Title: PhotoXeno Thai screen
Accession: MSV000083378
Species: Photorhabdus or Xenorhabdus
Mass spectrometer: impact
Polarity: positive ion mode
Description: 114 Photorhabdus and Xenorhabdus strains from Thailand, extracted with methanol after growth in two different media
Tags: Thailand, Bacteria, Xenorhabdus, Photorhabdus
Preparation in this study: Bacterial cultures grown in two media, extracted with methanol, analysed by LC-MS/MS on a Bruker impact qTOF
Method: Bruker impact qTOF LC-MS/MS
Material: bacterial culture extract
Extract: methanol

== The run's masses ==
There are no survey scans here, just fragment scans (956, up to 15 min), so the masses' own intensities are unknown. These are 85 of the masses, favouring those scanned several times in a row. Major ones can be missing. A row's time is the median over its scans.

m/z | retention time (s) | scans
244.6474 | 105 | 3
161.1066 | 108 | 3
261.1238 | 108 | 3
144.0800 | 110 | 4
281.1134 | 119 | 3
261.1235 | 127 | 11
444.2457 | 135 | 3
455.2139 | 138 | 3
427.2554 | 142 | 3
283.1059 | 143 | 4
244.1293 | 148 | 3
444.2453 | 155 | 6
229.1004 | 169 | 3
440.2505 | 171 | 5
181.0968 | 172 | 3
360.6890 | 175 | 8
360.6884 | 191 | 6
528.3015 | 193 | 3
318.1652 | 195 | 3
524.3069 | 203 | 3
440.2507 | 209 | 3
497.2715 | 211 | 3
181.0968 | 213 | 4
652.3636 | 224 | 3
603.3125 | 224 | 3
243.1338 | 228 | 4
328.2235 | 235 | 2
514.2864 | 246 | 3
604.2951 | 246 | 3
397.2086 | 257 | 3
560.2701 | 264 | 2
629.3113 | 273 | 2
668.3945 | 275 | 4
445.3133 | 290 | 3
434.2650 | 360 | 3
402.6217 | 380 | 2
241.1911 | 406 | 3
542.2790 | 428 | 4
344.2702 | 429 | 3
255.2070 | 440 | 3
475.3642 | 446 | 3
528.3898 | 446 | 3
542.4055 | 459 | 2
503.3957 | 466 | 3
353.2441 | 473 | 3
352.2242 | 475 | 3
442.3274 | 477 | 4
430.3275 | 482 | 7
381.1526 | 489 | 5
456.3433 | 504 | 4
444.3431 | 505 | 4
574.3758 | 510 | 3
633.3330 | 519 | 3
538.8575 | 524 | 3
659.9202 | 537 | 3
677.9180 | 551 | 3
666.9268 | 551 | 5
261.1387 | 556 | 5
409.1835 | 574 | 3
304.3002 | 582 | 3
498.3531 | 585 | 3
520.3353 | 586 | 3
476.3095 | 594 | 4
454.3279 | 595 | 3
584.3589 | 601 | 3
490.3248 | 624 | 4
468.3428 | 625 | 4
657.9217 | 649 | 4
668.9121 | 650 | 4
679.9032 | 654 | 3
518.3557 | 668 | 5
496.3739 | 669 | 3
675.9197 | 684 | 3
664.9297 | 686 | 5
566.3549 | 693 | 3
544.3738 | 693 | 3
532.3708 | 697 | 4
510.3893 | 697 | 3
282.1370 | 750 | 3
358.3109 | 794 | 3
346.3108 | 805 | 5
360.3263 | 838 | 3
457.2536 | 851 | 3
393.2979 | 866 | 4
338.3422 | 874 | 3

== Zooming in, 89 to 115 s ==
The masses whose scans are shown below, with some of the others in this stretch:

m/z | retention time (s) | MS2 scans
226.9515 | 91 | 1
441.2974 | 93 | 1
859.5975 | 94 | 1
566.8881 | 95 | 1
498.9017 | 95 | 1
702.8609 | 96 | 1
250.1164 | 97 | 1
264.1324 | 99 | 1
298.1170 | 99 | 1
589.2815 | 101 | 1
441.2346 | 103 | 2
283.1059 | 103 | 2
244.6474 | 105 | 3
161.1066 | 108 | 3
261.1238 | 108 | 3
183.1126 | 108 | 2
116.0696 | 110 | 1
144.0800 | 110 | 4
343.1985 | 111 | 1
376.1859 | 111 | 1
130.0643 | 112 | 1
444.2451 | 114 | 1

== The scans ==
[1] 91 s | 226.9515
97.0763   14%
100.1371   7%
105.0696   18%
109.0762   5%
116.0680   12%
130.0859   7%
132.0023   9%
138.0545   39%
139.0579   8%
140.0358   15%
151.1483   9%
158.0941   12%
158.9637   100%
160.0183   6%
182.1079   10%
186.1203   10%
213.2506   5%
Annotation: No confident match or formula.

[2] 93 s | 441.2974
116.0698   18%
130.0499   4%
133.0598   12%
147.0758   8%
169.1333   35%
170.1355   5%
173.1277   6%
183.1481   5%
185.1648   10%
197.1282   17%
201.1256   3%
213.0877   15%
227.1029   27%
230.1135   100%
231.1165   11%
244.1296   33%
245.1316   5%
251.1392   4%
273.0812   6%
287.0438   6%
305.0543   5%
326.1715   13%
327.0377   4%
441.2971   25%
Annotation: Fragments with one fitting formula: 169.1333 C9H17N2O+, 116.0698 C5H10NO2+.

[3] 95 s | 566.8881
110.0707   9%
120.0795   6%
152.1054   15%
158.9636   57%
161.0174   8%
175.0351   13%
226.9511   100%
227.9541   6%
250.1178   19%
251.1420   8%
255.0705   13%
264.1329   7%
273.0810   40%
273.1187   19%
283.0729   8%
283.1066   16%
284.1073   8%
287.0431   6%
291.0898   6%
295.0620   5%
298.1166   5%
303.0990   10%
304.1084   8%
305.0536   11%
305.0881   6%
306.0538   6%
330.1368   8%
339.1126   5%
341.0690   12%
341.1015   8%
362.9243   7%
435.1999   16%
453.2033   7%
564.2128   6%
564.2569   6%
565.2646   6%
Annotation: Likely salt cluster ion. A better scan would help confirm this.

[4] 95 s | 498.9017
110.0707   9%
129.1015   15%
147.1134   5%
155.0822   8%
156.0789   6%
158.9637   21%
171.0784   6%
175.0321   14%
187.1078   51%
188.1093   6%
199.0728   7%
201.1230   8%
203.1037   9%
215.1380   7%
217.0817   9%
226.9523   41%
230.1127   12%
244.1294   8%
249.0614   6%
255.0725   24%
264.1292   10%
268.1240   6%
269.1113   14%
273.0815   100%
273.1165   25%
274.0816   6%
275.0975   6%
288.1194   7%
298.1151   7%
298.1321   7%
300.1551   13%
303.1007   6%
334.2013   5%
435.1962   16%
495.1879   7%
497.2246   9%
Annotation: Likely salt cluster ion. A better scan would help confirm this.

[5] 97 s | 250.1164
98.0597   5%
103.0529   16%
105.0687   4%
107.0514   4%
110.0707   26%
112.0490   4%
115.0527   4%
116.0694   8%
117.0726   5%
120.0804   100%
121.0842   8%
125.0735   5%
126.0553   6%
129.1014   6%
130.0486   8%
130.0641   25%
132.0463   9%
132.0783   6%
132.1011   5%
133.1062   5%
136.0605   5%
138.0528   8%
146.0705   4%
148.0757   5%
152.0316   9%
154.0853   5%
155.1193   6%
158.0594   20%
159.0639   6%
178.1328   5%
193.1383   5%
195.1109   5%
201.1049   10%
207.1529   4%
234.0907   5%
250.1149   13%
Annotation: Fragments with one fitting formula: 130.0641 C9H8N+, 130.0486 C5H8NO3+, 120.0804 C8H10N+, 116.0694 C5H10NO2+. Commonly read as 130.0641 (indole methylene), 120.0804 (phenylalanine immonium), though other structures fit.

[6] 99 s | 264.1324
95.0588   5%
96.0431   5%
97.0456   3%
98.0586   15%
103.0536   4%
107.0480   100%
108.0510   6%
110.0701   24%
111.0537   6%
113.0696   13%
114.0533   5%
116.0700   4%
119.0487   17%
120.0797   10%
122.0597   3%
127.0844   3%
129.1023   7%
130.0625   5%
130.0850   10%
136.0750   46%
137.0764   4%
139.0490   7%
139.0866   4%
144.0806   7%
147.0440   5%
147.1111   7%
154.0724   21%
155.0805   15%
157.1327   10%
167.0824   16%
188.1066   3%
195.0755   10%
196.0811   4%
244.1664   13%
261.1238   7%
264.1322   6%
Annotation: Fragments with one fitting formula: 144.0806 C10H10N+, 139.0490 C6H7N2O2+, 120.0797 C8H10N+, 113.0696 C5H9N2O+.

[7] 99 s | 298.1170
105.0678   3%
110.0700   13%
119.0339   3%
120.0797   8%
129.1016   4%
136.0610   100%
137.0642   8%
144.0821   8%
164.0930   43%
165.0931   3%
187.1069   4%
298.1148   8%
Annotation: Fragments with one fitting formula: 120.0797 C8H10N+, 110.0700 C5H8N3+.

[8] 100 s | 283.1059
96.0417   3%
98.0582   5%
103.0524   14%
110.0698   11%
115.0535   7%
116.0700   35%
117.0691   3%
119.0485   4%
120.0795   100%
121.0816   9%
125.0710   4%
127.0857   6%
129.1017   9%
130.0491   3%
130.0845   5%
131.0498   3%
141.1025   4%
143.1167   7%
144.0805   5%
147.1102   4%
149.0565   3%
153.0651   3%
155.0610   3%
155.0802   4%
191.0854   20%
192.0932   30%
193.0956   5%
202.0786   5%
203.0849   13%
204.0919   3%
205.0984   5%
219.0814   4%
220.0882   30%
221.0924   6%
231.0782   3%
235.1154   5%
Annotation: [M+Na]+ of C14H16N2O3; probably cyclo(tyrosyl-prolyl), O=C1NC(Cc2ccc(O)cc2)C(=O)N2CCCC12 or a near isomer. Another ion of the same compound would help confirm this.
Peak formulas, by exact mass: 98.0582 C3H9NNaO+ | 103.0524 C8H7+ | 115.0535 C9H7+ | 116.0700 C5H10NO2+ | 119.0485 C8H7O+ | 120.0795 C8H10N+ | 127.0857 C6H11N2O+ | 130.0845 C6H12NO2+ | 144.0805 C10H10N+

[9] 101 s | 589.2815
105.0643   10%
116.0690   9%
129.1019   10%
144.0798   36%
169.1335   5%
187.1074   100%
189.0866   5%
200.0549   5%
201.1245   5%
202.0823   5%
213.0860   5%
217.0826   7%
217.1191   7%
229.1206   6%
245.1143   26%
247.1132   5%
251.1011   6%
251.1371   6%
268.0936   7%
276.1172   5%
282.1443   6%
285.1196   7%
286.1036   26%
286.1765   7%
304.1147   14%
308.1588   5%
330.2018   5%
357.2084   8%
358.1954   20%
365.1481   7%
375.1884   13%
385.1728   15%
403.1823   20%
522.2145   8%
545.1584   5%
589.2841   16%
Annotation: Likely formula C24H40N6O11 ([M+H]+, ion C24H41N6O11+). A better scan would help confirm this.
Peak formulas, by exact mass: 105.0643 C3H9N2O2+ | 116.0690 C5H10NO2+ | 144.0798 C10H10N+ | 169.1335 C9H17N2O+ | 187.1074 C8H15N2O3+ | 217.0826 C9H9N6O+ | 217.1191 C10H13N6+ | 229.1206 C15H17O2+ | 247.1132 C7H15N6O4+ | 251.1371 C13H19N2O3+ | 276.1172 C10H18N3O6+ | 304.1147 C16H18NO5+ | 308.1588 C15H22N3O4+ | 358.1954 C16H28N3O6+ | 375.1884 C20H27N2O5+ | 385.1728 C21H25N2O5+ | 522.2145 C23H32N5O9+ | 589.2841 C24H41N6O11+ precursor

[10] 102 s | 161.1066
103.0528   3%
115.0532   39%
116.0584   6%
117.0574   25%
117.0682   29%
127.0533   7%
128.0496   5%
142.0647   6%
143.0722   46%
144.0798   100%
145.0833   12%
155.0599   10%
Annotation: [M+H]+ of C10H12N2, probably Tryptamine, NCCc1c[nH]c2ccccc12.
Peak formulas, by exact mass: 115.0532 C9H7+ (CH6N2 lost) | 117.0574 C8H7N+• | 117.0682 C9H9+ (CH4N2 lost) | 143.0722 C10H9N+• | 144.0798 C10H10N+ (NH3 lost)
Structure candidates for C10H12N2 [M+H]+, most likely first: Tryptamine, NCCc1c[nH]c2ccccc12 (0.83) | something else (0.17)

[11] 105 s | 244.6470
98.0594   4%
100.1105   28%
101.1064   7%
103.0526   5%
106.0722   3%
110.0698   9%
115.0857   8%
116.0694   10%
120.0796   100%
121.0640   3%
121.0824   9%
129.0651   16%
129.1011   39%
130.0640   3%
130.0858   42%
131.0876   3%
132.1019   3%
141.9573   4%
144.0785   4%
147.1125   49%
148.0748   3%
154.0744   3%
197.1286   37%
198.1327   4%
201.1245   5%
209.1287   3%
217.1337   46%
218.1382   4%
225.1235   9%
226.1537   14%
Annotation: No annotation.

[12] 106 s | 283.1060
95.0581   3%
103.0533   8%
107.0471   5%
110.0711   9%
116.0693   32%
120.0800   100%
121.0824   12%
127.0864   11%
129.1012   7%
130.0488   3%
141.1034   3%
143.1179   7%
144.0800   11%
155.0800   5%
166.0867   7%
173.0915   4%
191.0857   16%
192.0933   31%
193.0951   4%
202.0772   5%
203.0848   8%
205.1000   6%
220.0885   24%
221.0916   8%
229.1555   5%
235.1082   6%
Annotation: [M+Na]+ of C14H16N2O3; probably cyclo(tyrosyl-prolyl), O=C1NC(Cc2ccc(O)cc2)C(=O)N2CCCC12 or a near isomer. Another ion of the same compound would help confirm this.
Peak formulas, by exact mass: 103.0533 C8H7+ | 107.0471 C5H8NaO+ | 116.0693 C5H10NO2+ | 120.0800 C8H10N+ | 127.0864 C6H11N2O+ | 144.0800 C10H10N+ | 155.0800 C7H11N2O2+

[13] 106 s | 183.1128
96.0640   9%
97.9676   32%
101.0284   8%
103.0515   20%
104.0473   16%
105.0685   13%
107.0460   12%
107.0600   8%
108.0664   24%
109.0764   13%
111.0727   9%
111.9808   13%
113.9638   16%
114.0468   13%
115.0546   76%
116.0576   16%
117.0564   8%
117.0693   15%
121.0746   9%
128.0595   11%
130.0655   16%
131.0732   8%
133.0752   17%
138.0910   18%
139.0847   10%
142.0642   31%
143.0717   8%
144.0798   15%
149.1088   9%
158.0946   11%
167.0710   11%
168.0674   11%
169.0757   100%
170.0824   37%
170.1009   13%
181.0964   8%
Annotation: Ion formula probably C9H15N2O2+. Much of the strong signal is not assigned to this ion.

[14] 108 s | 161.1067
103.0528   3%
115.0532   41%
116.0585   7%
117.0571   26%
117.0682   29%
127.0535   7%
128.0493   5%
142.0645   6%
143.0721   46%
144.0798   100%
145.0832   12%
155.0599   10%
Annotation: [M+H]+ of C10H12N2, probably Tryptamine, NCCc1c[nH]c2ccccc12. Class: Indoles and derivatives.
Peak formulas, by exact mass: 115.0532 C9H7+ (CH6N2 lost) | 117.0571 C8H7N+• | 117.0682 C9H9+ (CH4N2 lost) | 143.0721 C10H9N+• | 144.0798 C10H10N+ (NH3 lost)
Structure candidates for C10H12N2 [M+H]+, most likely first: Tryptamine, NCCc1c[nH]c2ccccc12 (0.83) | something else (0.17)

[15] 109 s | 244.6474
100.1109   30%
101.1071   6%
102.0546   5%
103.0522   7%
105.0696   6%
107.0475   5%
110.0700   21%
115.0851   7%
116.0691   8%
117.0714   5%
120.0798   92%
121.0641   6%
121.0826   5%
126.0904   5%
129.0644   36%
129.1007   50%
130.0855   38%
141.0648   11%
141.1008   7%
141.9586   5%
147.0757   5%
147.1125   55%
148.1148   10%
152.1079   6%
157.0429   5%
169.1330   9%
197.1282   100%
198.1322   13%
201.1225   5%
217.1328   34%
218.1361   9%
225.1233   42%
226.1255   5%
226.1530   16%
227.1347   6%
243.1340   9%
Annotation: Not annotated.

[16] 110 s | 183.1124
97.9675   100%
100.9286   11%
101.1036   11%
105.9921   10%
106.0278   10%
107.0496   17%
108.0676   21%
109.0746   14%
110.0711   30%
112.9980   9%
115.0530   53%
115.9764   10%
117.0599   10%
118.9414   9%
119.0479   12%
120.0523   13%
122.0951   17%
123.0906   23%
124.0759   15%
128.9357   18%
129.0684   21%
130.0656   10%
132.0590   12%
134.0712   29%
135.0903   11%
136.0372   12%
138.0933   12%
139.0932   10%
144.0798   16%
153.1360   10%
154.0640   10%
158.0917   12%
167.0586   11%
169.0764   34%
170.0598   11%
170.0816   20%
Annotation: Mass differences fit C2H4O2 to 123.0906. Fragments with one fitting formula: 135.0903 C8H11N2+, 124.0759 C7H10NO+, 123.0906 C7H11N2+, 122.0951 C8H12N+.

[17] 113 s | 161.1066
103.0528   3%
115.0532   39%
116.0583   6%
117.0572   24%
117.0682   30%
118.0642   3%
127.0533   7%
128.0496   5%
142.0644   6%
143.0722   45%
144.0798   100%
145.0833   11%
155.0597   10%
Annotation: [M+H]+ of C10H12N2, probably Tryptamine, NCCc1c[nH]c2ccccc12.
Peak formulas, by exact mass: 115.0532 C9H7+ (CH6N2 lost) | 117.0572 C8H7N+• | 117.0682 C9H9+ (CH4N2 lost) | 143.0722 C10H9N+• | 144.0798 C10H10N+ (NH3 lost)
Structure candidates for C10H12N2 [M+H]+, most likely first: Tryptamine, NCCc1c[nH]c2ccccc12 (0.83) | something else (0.17)

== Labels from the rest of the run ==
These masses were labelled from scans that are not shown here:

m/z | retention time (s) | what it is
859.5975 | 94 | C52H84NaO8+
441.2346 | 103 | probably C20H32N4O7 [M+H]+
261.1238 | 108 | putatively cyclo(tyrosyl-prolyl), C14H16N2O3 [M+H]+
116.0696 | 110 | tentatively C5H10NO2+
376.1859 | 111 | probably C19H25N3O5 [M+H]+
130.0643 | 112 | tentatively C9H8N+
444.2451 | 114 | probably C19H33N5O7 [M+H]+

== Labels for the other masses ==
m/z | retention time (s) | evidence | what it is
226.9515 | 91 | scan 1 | not assigned
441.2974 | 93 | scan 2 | not assigned
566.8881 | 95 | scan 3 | probably a salt cluster ion
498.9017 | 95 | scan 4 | probably a salt cluster ion
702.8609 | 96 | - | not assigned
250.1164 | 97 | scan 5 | not assigned
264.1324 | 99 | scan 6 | not assigned
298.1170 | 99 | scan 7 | not assigned
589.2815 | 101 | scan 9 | probably C24H40N6O11 [M+H]+
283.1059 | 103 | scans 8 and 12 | likely cyclo(tyrosyl-prolyl) or an isomer, C14H16N2O3 [M+Na]+
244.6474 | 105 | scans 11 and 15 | not assigned
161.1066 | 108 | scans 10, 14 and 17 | likely Tryptamine, C10H12N2 [M+H]+
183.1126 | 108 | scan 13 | tentatively C9H15N2O2+ (the spectrum may be mixed)
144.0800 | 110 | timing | probably [M+H-NH3]+ of the molecule that gives 161.1066 (likely Tryptamine)
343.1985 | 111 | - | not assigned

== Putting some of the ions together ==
- At 108 s, 2 masses probably come from one molecule, likely Tryptamine (C10H12N2): 161.1066 [M+H]+ and 144.0800 [M+H-NH3]+.